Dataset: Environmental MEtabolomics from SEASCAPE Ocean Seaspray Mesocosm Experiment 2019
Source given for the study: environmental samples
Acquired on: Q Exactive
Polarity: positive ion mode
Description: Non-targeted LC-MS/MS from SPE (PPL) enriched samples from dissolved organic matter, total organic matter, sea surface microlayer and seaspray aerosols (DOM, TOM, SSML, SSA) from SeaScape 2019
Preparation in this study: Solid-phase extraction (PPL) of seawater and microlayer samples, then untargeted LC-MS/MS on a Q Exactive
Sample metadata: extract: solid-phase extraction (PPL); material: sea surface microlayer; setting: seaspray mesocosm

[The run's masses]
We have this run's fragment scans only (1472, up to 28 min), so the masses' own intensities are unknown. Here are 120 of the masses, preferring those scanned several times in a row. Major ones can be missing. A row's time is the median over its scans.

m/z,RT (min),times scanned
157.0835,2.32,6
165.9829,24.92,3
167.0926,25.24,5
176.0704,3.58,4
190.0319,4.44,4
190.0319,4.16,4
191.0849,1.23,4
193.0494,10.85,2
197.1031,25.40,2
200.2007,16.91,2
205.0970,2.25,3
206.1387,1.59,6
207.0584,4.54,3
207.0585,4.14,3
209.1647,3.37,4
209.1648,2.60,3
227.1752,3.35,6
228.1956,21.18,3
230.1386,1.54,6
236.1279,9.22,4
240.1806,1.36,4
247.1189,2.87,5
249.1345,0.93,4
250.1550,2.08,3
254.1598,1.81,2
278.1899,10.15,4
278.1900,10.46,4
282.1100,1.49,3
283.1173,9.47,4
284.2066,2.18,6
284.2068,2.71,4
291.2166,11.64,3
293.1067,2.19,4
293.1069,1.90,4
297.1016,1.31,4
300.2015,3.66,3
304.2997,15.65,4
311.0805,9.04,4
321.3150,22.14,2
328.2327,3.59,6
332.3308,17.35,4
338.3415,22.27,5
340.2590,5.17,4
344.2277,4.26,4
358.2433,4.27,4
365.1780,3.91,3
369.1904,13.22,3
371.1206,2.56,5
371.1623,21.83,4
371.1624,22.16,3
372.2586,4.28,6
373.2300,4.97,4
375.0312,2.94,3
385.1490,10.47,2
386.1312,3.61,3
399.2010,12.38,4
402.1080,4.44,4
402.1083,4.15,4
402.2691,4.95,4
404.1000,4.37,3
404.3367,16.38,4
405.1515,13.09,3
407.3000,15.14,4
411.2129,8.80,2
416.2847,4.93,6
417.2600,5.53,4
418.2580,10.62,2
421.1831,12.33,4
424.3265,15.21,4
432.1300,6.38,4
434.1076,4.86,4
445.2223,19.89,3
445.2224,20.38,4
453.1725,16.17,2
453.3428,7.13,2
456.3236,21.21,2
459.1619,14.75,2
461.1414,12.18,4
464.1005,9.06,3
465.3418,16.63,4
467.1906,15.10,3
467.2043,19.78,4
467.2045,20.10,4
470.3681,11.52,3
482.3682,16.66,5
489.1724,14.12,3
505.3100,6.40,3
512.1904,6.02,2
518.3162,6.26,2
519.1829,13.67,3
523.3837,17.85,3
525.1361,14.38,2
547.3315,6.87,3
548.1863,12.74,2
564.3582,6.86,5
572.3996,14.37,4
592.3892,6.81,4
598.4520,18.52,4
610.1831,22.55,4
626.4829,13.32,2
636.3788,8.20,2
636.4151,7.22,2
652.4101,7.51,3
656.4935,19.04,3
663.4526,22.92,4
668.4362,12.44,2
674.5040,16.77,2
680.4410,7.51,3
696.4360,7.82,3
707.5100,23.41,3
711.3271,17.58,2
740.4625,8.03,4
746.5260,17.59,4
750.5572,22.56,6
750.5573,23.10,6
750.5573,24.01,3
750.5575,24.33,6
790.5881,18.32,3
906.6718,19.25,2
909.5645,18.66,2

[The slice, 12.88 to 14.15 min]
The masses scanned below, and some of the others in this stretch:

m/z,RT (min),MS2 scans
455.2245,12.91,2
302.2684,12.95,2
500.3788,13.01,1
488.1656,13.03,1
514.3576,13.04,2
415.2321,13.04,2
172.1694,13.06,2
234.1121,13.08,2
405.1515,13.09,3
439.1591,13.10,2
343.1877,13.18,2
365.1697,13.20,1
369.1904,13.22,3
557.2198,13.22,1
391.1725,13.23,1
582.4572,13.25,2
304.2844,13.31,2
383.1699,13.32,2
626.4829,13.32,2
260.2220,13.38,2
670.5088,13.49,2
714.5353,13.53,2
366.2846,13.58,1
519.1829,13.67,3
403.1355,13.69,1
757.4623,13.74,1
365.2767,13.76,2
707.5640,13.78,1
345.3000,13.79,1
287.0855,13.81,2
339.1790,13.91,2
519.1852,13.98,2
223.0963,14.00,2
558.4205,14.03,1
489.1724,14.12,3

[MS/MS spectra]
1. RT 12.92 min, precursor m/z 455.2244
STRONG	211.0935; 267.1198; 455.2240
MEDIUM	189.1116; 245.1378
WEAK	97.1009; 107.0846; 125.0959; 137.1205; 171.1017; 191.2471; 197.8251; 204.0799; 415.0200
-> Ion formula probably C21H36NaO9+.
Fragment ions:
- m/z 97.1009 C7H13+
- m/z 125.0959 C8H13O+
- m/z 171.1017 C9H15O3+
- m/z 189.1116 C9H17O4+
- m/z 211.0935 C9H16NaO4+
- m/z 245.1378 C12H21O5+
- m/z 267.1198 C12H20NaO5+
- m/z 455.2240 C21H36NaO9+ (precursor)

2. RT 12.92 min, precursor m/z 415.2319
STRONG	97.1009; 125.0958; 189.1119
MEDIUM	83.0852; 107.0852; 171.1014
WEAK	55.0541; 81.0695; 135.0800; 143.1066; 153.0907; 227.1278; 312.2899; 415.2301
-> Ion formula C21H35O8+; adduct and structure open. Confidence 0.94.
Fragment ions:
- m/z 55.0541 C4H7+
- m/z 81.0695 C6H9+
- m/z 83.0852 C6H11+
- m/z 97.1009 C7H13+
- m/z 107.0852 C8H11+
- m/z 125.0958 C8H13O+
- m/z 135.0800 C9H11O+
- m/z 143.1066 C8H15O2+
- m/z 153.0907 C9H13O2+
- m/z 171.1014 C9H15O3+
- m/z 189.1119 C9H17O4+
- m/z 227.1278 C12H19O4+
- m/z 415.2301 C21H35O8+ (precursor)

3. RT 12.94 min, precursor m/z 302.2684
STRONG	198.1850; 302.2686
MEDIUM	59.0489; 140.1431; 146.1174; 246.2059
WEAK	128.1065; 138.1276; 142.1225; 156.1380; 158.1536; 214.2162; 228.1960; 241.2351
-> Ion formula C17H36NO3+; adduct and structure open. Confidence 0.93.
Fragment ions:
- m/z 59.0489 C3H7O+
- m/z 140.1431 C9H18N+
- m/z 146.1174 C7H16NO2+
- m/z 156.1380 C9H18NO+
- m/z 158.1536 C9H20NO+
- m/z 198.1850 C12H24NO+
- m/z 214.2162 C13H28NO+ loss of C4H8O2
- m/z 246.2059 C13H28NO3+ loss of C4H8
- m/z 302.2686 C17H36NO3+ (precursor)

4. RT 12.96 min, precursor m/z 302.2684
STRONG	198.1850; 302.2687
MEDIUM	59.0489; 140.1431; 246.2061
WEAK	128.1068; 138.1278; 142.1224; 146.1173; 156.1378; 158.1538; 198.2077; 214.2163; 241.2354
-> Ion formula C17H36NO3+; adduct and structure open. Confidence 0.93.
Fragment ions:
- m/z 59.0489 C3H7O+
- m/z 140.1431 C9H18N+
- m/z 146.1173 C7H16NO2+
- m/z 156.1378 C9H18NO+
- m/z 158.1538 C9H20NO+
- m/z 198.1850 C12H24NO+
- m/z 214.2163 C13H28NO+ loss of C4H8O2
- m/z 246.2061 C13H28NO3+ loss of C4H8
- m/z 302.2687 C17H36NO3+ (precursor)

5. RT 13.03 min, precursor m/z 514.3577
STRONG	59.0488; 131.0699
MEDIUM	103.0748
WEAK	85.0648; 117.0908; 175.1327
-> Likely formula C24H48O10 ([M+NH4]+, ion C24H52NO10+). Confidence 0.98.
Candidates for C24H48O10 [M+NH4]+, with the chance of each:
- CC(O)COC(C)COC(C)COC(C)COC(C)COC(C)COC(C)COC(C)C(=O)O (in silico), p=16%
- CC(O)COC(C)COC(C)COC(C)C(=O)OC(C)COC(C)COC(C)COC(C)CO, p=8%
- CC(O)COC(C)COC(C)COC(C)COC(C)COC(C)COC(C)COCCC(=O)O, p=4%
- something else, p=72%
Fragment ions:
- m/z 59.0488 C3H7O+
- m/z 103.0748 C5H11O2+
- m/z 117.0908 C6H13O2+
- m/z 131.0699 C6H11O3+

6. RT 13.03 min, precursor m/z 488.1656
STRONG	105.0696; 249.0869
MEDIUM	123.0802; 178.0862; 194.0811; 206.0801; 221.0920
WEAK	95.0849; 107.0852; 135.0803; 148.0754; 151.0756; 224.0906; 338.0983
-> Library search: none. Candidate ion formulas, none certain: C23H26N3O9+ 0.65. If right, neutral C23H25N3O9, [M+H]+. Assuming C23H26N3O9+: fragment formulas: 338.0983 C14H16N3O7+, 249.0869 C12H13N2O4+, 224.0906 C11H14NO4+, 221.0920 C11H13N2O3+, 206.0801 C11H12NO3+, 194.0811 C10H12NO3+, 178.0862 C10H12NO2+, 151.0756 C9H11O2+, 148.0754 C9H10NO+, 135.0803 C9H11O+, 123.0802 C8H11O+, 107.0852 C8H11+, 105.0696 C8H9+, 95.0849 C7H11+.

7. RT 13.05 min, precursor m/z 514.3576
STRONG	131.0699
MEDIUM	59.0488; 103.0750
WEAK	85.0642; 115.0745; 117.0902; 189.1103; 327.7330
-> Likely formula C24H48O10 ([M+NH4]+, ion C24H52NO10+). Confidence 0.97.
Candidates for C24H48O10 [M+NH4]+, with the chance of each:
- CC(O)COC(C)COC(C)COC(C)COC(C)COC(C)COC(C)COC(C)C(=O)O (in silico), p=16%
- CC(O)COC(C)COC(C)COC(C)C(=O)OC(C)COC(C)COC(C)COC(C)CO, p=8%
- CC(O)COC(C)COC(C)COC(C)COC(C)COC(C)COC(C)COCCC(=O)O, p=4%
- something else, p=72%
Fragment ions:
- m/z 59.0488 C3H7O+
- m/z 103.0750 C5H11O2+
- m/z 117.0902 C6H13O2+
- m/z 131.0699 C6H11O3+

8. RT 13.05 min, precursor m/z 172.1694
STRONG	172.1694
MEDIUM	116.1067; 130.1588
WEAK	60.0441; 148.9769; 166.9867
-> Likely formula C10H21NO ([M+H]+, ion C10H22NO+). Confidence 0.98. Class: Carboxylic acids and derivatives.
Candidates for C10H21NO [M+H]+, with the chance of each:
- N,N-Dibutylacetamide, CCCCN(CCCC)C(C)=O, p=17%
- something else, p=83%
Fragment ions:
- m/z 60.0441 C2H6NO+
- m/z 116.1067 C6H14NO+ loss of C4H8
- m/z 130.1588 C8H20N+ loss of C2H2O
- m/z 172.1694 C10H22NO+ (precursor)

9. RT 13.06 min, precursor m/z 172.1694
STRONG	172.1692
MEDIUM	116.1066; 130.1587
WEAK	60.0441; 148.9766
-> Likely formula C10H21NO ([M+H]+, ion C10H22NO+). Confidence 0.98.
Candidates for C10H21NO [M+H]+, with the chance of each:
- N,N-Dibutylacetamide, CCCCN(CCCC)C(C)=O, p=17%
- something else, p=83%
Fragment ions:
- m/z 60.0441 C2H6NO+
- m/z 116.1066 C6H14NO+ loss of C4H8
- m/z 130.1587 C8H20N+ loss of C2H2O
- m/z 172.1692 C10H22NO+ (precursor)

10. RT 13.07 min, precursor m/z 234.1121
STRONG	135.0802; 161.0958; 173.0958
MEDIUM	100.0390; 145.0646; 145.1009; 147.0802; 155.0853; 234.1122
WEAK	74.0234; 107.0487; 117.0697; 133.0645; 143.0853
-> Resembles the [M+H]+ spectrum of Metaxalone (Cc1cc(C)cc(OCC2CNC(=O)O2)c1, m/z 222.1125); the precursor differs by +C. That gives C13H15NO3 ([M+H]+). The scaffold is a hypothesis.
Fragment ions:
- m/z 74.0234 C2H4NO2+
- m/z 100.0390 C4H6NO2+
- m/z 107.0487 C7H7O+
- m/z 117.0697 C9H9+
- m/z 135.0802 C9H11O+ loss of C4H5NO2
- m/z 143.0853 C11H11+ loss of C2H5NO3
- m/z 145.0646 C10H9O+ loss of C3H7NO2
- m/z 145.1009 C11H13+ loss of C2H3NO3
- m/z 147.0802 C10H11O+ loss of C3H5NO2
- m/z 155.0853 C12H11+ loss of CH5NO3
- m/z 161.0958 C11H13O+ loss of C2H3NO2
- m/z 173.0958 C12H13O+ loss of CH3NO2
- m/z 234.1122 C13H16NO3+ (precursor)

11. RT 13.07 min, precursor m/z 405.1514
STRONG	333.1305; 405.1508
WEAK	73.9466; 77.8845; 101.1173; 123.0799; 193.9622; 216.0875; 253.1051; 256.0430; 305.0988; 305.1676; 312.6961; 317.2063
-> Ion formula C19H26NaO8+; adduct and structure open. Confidence 0.98.
Fragment ions:
- m/z 305.0988 C14H18NaO6+
- m/z 333.1305 C16H22NaO6+ loss of C3H4O2
- m/z 405.1508 C19H26NaO8+ (precursor)

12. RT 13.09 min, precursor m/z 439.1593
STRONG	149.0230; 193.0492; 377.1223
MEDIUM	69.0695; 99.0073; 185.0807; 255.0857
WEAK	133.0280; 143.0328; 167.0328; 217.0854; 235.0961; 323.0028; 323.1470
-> Likely formula C21H26O10 ([M+H]+, ion C21H27O10+). Confidence 0.95.
Fragment ions:
- m/z 69.0695 C5H9+
- m/z 99.0073 C4H3O3+
- m/z 133.0280 C8H5O2+
- m/z 149.0230 C8H5O3+
- m/z 185.0807 C9H13O4+
- m/z 193.0492 C10H9O4+
- m/z 217.0854 C13H13O3+
- m/z 235.0961 C13H15O4+
- m/z 255.0857 C12H15O6+
- m/z 377.1223 C19H21O8+ loss of C2H6O2

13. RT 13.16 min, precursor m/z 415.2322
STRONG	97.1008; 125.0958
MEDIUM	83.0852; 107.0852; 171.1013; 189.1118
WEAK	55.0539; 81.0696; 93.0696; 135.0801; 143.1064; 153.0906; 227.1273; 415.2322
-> Ion formula C21H35O8+; adduct and structure open. Confidence 0.94.
Fragment ions:
- m/z 55.0539 C4H7+
- m/z 81.0696 C6H9+
- m/z 83.0852 C6H11+
- m/z 93.0696 C7H9+
- m/z 97.1008 C7H13+
- m/z 107.0852 C8H11+
- m/z 125.0958 C8H13O+
- m/z 135.0801 C9H11O+
- m/z 143.1064 C8H15O2+
- m/z 153.0906 C9H13O2+
- m/z 171.1013 C9H15O3+
- m/z 189.1118 C9H17O4+
- m/z 227.1273 C12H19O4+
- m/z 415.2322 C21H35O8+ (precursor)

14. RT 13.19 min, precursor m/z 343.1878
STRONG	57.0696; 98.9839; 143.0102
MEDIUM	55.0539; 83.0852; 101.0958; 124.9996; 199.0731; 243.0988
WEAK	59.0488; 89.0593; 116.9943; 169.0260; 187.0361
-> Likely formula C14H31O7P ([M+H]+, ion C14H32O7P+). Confidence 0.97. Class: Organic phosphoric acids and derivatives.
Fragment ions:
- m/z 55.0539 C4H7+
- m/z 57.0696 C4H9+
- m/z 83.0852 C6H11+
- m/z 89.0593 C4H9O2+
- m/z 98.9839 H4O4P+
- m/z 101.0958 C6H13O+
- m/z 124.9996 C2H6O4P+
- m/z 143.0102 C2H8O5P+
- m/z 187.0361 C4H12O6P+
- m/z 199.0731 C6H16O5P+
- m/z 243.0988 C8H20O6P+

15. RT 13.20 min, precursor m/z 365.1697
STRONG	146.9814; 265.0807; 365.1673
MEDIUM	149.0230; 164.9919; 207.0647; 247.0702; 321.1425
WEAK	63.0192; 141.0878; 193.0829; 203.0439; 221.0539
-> Comes out with scan 14, and the two masses fit one molecule, C14H31O7P, as [M+H]+ there and [M+Na]+ here. [M+Na]+ of C14H31O7P, probably bis(2-butoxyethyl) 2-hydroxyethyl phosphate, CCCCOCCOP(=O)(OCCO)OCCOCCCC. Confidence 0.73. Class: Organic phosphoric acids and derivatives.
Candidates for C14H31O7P [M+Na]+, with the chance of each:
- bis(2-butoxyethyl) 2-hydroxyethyl phosphate, CCCCOCCOP(=O)(OCCO)OCCOCCCC, p=73%
- something else, p=27%
Fragment ions:
- m/z 146.9814 C2H5NaO4P+
- m/z 164.9919 C2H7NaO5P+
- m/z 203.0439 C6H13NaO4P+
- m/z 221.0539 C6H15NaO5P+
- m/z 247.0702 C8H17NaO5P+
- m/z 265.0807 C8H19NaO6P+
- m/z 321.1425 C12H27NaO6P+ loss of C2H4O
- m/z 365.1673 C14H31NaO7P+ (precursor)

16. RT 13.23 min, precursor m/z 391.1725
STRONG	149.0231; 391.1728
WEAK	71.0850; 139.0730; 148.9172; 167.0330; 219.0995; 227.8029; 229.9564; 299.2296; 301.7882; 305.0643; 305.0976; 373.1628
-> Ion formula probably C19H28NaO7+. Confidence 0.52.
Fragment ions:
- m/z 139.0730 C6H12NaO2+
- m/z 149.0231 C8H5O3+
- m/z 391.1728 C19H28NaO7+ (precursor)

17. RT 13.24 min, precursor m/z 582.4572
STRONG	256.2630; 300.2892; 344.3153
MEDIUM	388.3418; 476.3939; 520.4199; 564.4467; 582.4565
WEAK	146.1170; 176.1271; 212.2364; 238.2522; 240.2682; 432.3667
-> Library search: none. Candidate ion formulas, none certain: C30H64NO9+ 0.89. If right, neutral C30H63NO9, [M+H]+. Assuming C30H64NO9+: assigned product ions: 564.4467 C30H62NO8+, 520.4199 C28H58NO7+, 476.3939 C26H54NO6+, 432.3667 C24H50NO5+, 388.3418 C22H46NO4+, 344.3153 C20H42NO3+, 300.2892 C18H38NO2+, 256.2630 C16H34NO+, 240.2682 C16H34N+, 238.2522 C16H32N+. Mass differences fit H2O to 564.4467.

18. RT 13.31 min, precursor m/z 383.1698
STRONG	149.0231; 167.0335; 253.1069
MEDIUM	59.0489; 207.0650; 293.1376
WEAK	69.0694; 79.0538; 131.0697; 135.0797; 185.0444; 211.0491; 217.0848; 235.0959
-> Likely formula C19H26O8 ([M+H]+, ion C19H27O8+). Confidence 0.74. Class: Benzene and substituted derivatives.
Fragment ions:
- m/z 59.0489 C3H7O+
- m/z 69.0694 C5H9+
- m/z 79.0538 C6H7+
- m/z 131.0697 C6H11O3+
- m/z 135.0797 C9H11O+
- m/z 149.0231 C8H5O3+
- m/z 167.0335 C8H7O4+
- m/z 185.0444 C8H9O5+
- m/z 207.0650 C11H11O4+
- m/z 235.0959 C13H15O4+
- m/z 253.1069 C13H17O5+
- m/z 293.1376 C16H21O5+ loss of C3H6O3

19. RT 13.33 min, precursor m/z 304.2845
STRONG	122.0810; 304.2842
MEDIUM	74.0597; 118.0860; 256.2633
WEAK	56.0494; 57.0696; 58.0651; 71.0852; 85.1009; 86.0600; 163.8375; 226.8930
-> [M+H]+ of C17H37NO3; a weak lead is N,N-bis(2-hydroxyethyl)tridecan-1-amine oxide, CCCCCCCCCCCCC[N+]([O-])(CCO)CCO or something close to it. Confidence 0.50.
Fragment ions:
- m/z 56.0494 C3H6N+
- m/z 57.0696 C4H9+
- m/z 58.0651 C3H8N+
- m/z 71.0852 C5H11+
- m/z 74.0597 C3H8NO+
- m/z 85.1009 C6H13+
- m/z 86.0600 C4H8NO+
- m/z 118.0860 C5H12NO2+
- m/z 122.0810 C4H12NO3+
- m/z 256.2633 C16H34NO+ loss of CH4O2
- m/z 304.2842 C17H38NO3+ (precursor)

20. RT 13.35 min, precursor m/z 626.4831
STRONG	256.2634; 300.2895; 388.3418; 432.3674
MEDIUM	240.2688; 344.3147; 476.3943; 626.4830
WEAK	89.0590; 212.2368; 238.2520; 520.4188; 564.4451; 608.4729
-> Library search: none. Candidate ion formulas, none certain: C32H68NO10+ 0.74. Assuming C32H68NO10+: peaks explained: 608.4729 C32H66NO9+, 564.4451 C30H62NO8+, 520.4188 C28H58NO7+, 476.3943 C26H54NO6+, 432.3674 C24H50NO5+, 388.3418 C22H46NO4+, 344.3147 C20H42NO3+, 300.2895 C18H38NO2+, 256.2634 C16H34NO+, 240.2688 C16H34N+, 238.2520 C16H32N+, 212.2368 C14H30N+.

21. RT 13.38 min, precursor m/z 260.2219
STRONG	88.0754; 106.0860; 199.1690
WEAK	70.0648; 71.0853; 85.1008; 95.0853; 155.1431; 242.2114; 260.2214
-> [M+H]+ of C14H29NO3, probably N,N-bis(2-hydroxyethyl)decanamide, CCCCCCCCCC(=O)N(CCO)CCO. Confidence 0.77. Class: Fatty Acyls.
Candidates for C14H29NO3 [M+H]+, with the chance of each:
- N,N-bis(2-hydroxyethyl)decanamide, CCCCCCCCCC(=O)N(CCO)CCO, p=77%
- something else, p=23%
Fragment ions:
- m/z 70.0648 C4H8N+
- m/z 88.0754 C4H10NO+
- m/z 106.0860 C4H12NO2+
- m/z 199.1690 C12H23O2+ loss of C2H7NO
- m/z 242.2114 C14H28NO2+ loss of H2O
- m/z 260.2214 C14H30NO3+ (precursor)

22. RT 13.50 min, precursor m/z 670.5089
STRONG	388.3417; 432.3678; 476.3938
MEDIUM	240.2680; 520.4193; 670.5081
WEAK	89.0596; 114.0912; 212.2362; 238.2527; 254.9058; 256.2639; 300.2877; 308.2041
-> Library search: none. Candidate ion formulas, none certain: C34H72NO11+ 0.50. Assuming C34H72NO11+: assigned ions: 520.4193 C28H58NO7+, 476.3938 C26H54NO6+, 432.3678 C24H50NO5+, 388.3417 C22H46NO4+, 240.2680 C16H34N+, 238.2527 C16H32N+, 212.2362 C14H30N+, 89.0596 C4H9O2+.

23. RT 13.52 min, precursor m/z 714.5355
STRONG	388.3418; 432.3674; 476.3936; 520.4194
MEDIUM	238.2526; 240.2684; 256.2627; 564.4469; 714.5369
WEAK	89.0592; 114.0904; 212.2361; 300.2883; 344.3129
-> Ion formula probably C36H76NO12+. Confidence 0.61.
Candidates for C36H75NO12 [M+H]+, with the chance of each:
- CCCCCCCCCCCCN(CCOCCOCCOCCOCCOCCO)CCOCCOCCOCCOCCOCCO (in silico), p=16%
- something else, p=84%
Fragment ions:
- m/z 89.0592 C4H9O2+
- m/z 114.0904 C6H12NO+
- m/z 212.2361 C14H30N+
- m/z 238.2526 C16H32N+
- m/z 240.2684 C16H34N+
- m/z 256.2627 C16H34NO+
- m/z 300.2883 C18H38NO2+
- m/z 388.3418 C22H46NO4+
- m/z 432.3674 C24H50NO5+
- m/z 476.3936 C26H54NO6+
- m/z 520.4194 C28H58NO7+
- m/z 564.4469 C30H62NO8+
- m/z 714.5369 C36H76NO12+ (precursor)

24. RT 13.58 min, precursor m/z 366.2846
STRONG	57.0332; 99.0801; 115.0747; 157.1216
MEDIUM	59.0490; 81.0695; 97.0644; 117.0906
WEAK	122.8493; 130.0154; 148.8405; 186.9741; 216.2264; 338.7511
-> Likely formula C18H36O6 ([M+NH4]+, ion C18H40NO6+). Confidence 0.96.
Candidates for C18H36O6 [M+NH4]+, with the chance of each:
- C=CCOCC(C)OCC(C)OCC(C)OCC(C)OCC(C)O, p=38%
- C=CCOC(C)COC(C)COC(C)COC(C)COC(C)CO, p=17%
- CC1COC(C)COC(C)COC(C)COC(C)COC(C)CO1, p=16%
- something else, p=29%
Fragment ions:
- m/z 57.0332 C3H5O+
- m/z 59.0490 C3H7O+
- m/z 81.0695 C6H9+
- m/z 97.0644 C6H9O+
- m/z 99.0801 C6H11O+
- m/z 115.0747 C6H11O2+
- m/z 117.0906 C6H13O2+
- m/z 157.1216 C9H17O2+

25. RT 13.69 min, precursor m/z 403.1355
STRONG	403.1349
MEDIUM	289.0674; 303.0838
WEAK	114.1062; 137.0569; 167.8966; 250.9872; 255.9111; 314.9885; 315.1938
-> Ion formula probably C19H24NaO8+. A better scan would help confirm this. Confidence 0.88.
Candidates for C19H24O8 [M+Na]+, with the chance of each:
- 3,15-Diacetyldeoxynivalenol, CC(=O)OCC12C(C=C(C)C(=O)C1O)OC1C(OC(C)=O)CC2(C)C12CO2, p=5%
- 8-Oxodiacetoxyscirpenol, CC(=O)OCC12CC(=O)C(C)=CC1OC1C(O)C(OC(C)=O)C2(C)C12CO2, p=5%
- something else, p=90%
Fragment ions:
- m/z 137.0569 C6H10NaO2+
- m/z 289.0674 C13H14NaO6+
- m/z 303.0838 C14H16NaO6+
- m/z 403.1349 C19H24NaO8+ (precursor)

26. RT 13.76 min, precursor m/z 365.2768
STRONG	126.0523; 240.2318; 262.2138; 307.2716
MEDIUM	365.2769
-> [M+Na]+ of C19H38N2O3: Lauramidopropyl betaine, CCCCCCCCCCCC(=O)NCCC[N+](C)(C)CC(=O)[O-], or an isomer much like it. Confidence 0.94. Class: Carboxylic acids and derivatives.
Fragment ions:
- m/z 126.0523 C4H9NNaO2+
- m/z 240.2318 C15H30NO+
- m/z 262.2138 C15H29NNaO+
- m/z 307.2716 C17H36N2NaO+ loss of C2H2O2
- m/z 365.2769 C19H38N2NaO3+ (precursor)

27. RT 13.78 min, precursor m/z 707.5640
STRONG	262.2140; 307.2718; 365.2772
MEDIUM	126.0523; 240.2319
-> Appears at about the same time as scan 26, and together they fit one molecule, C19H38N2O3, as [M+Na]+ there and [2M+Na]+ here. The ion is then C38H76N4NaO6+.
Fragment ions:
- m/z 126.0523 C4H9NNaO2+
- m/z 240.2319 C15H30NO+
- m/z 262.2140 C15H29NNaO+
- m/z 307.2718 C17H36N2NaO+
- m/z 365.2772 C19H38N2NaO3+

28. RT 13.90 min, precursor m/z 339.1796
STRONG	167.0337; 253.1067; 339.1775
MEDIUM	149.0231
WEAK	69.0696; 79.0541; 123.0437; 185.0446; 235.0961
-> Likely formula C18H26O6 ([M+H]+, ion C18H27O6+). Confidence 0.99. Class: Benzene and substituted derivatives.
Candidates for C18H26O6 [M+H]+, with the chance of each:
- bis(3-hydroxy-2,2-dimethylpropyl) benzene-1,4-dicarboxylate, CC(C)(CO)COC(=O)c1ccc(C(=O)OCC(C)(C)CO)cc1, p=29%
- bis(5-hydroxypentyl) benzene-1,4-dicarboxylate, O=C(OCCCCCO)c1ccc(C(=O)OCCCCCO)cc1, p=19%
- something else, p=52%
Fragment ions:
- m/z 69.0696 C5H9+
- m/z 79.0541 C6H7+
- m/z 149.0231 C8H5O3+
- m/z 167.0337 C8H7O4+
- m/z 185.0446 C8H9O5+
- m/z 253.1067 C13H17O5+ loss of C5H10O
- m/z 339.1775 C18H27O6+ (precursor)

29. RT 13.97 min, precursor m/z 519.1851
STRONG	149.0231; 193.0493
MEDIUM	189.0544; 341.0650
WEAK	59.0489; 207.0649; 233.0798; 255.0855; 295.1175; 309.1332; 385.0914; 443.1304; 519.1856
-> Ion formula probably C26H31O11+. Confidence 0.57.
Fragment ions:
- m/z 59.0489 C3H7O+
- m/z 149.0231 C8H5O3+
- m/z 189.0544 C11H9O3+
- m/z 193.0493 C10H9O4+
- m/z 207.0649 C11H11O4+
- m/z 309.1332 C16H21O6+
- m/z 341.0650 C18H13O7+
- m/z 385.0914 C20H17O8+
- m/z 519.1856 C26H31O11+ (precursor)

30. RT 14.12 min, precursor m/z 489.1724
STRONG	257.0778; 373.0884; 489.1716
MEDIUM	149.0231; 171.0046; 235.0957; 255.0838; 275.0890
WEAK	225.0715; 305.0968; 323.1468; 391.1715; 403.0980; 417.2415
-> Likely formula C23H30O10 ([M+Na]+, ion C23H30NaO10+). Confidence 0.95.
Fragment ions:
- m/z 149.0231 C8H5O3+
- m/z 235.0957 C13H15O4+
- m/z 255.0838 C10H16NaO6+
- m/z 257.0778 C13H14NaO4+
- m/z 275.0890 C13H16NaO5+
- m/z 323.1468 C15H24NaO6+
- m/z 373.0884 C17H18NaO8+
- m/z 391.1715 C19H28NaO7+ loss of C4H2O3
- m/z 403.0980 C18H20NaO9+ loss of C5H10O
- m/z 489.1716 C23H30NaO10+ (precursor)

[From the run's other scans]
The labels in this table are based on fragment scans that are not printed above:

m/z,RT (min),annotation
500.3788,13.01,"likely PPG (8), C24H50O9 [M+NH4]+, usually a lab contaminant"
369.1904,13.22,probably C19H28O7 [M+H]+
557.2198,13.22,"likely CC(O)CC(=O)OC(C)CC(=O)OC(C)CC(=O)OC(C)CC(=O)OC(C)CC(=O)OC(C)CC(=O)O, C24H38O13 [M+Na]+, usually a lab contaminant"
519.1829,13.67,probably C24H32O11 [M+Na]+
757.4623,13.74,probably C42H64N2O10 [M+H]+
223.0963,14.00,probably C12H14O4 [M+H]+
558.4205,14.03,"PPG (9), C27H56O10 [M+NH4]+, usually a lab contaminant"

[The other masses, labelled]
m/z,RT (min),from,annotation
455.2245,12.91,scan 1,tentatively C21H36NaO9+
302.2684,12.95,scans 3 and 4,C17H36NO3+
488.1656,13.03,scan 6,unassigned
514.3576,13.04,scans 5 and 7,probably C24H48O10 [M+NH4]+
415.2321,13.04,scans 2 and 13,C21H35O8+
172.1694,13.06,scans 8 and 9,probably C10H21NO [M+H]+
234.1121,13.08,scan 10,probably C13H15NO3 [M+H]+
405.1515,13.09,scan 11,C19H26NaO8+
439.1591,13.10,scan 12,probably C21H26O10 [M+H]+
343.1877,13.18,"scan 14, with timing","probably [M+H]+ of the molecule that gives 365.1697 (likely bis(2-butoxyethyl) 2-hydroxyethyl phosphate), usually a lab contaminant"
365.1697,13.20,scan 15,"likely bis(2-butoxyethyl) 2-hydroxyethyl phosphate, C14H31O7P [M+Na]+, usually a lab contaminant"
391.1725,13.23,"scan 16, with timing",probably [M+Na]+ of the molecule that gives 369.1904 (C19H28O7)
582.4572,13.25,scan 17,unassigned
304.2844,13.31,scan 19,"tentatively N,N-bis(2-hydroxyethyl)tridecan-1-amine oxide or an isomer, C17H37NO3 [M+H]+, usually a lab contaminant"
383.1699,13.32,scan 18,probably C19H26O8 [M+H]+
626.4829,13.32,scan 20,unassigned
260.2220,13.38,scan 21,"likely N,N-bis(2-hydroxyethyl)decanamide, C14H29NO3 [M+H]+, usually a lab contaminant"
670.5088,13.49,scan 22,unassigned
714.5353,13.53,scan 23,tentatively C36H76NO12+
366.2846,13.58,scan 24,probably C18H36O6 [M+NH4]+
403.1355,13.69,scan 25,tentatively C19H24NaO8+
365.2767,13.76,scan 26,"Lauramidopropyl betaine or an isomer, C19H38N2O3 [M+Na]+, usually a lab contaminant"
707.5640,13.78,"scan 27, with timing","probably [2M+Na]+ of the molecule that gives 365.2767 (Lauramidopropyl betaine or an isomer), usually a lab contaminant"
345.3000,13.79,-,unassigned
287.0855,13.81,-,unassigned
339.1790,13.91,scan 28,probably C18H26O6 [M+H]+
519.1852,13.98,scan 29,tentatively C26H31O11+
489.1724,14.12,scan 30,probably C23H30O10 [M+Na]+

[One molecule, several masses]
- At 13.20 min, 2 masses probably come from one molecule, likely bis(2-butoxyethyl) 2-hydroxyethyl phosphate (C14H31O7P), usually a lab contaminant: 365.1697 [M+Na]+ and 343.1877 [M+H]+.
- At 13.22 min, 2 masses probably come from one molecule, C19H28O7: 369.1904 [M+H]+ and 391.1725 [M+Na]+.
- At 13.76 min, 2 masses probably come from one molecule, Lauramidopropyl betaine or an isomer (C19H38N2O3), usually a lab contaminant: 365.2767 [M+Na]+ and 707.5640 [2M+Na]+.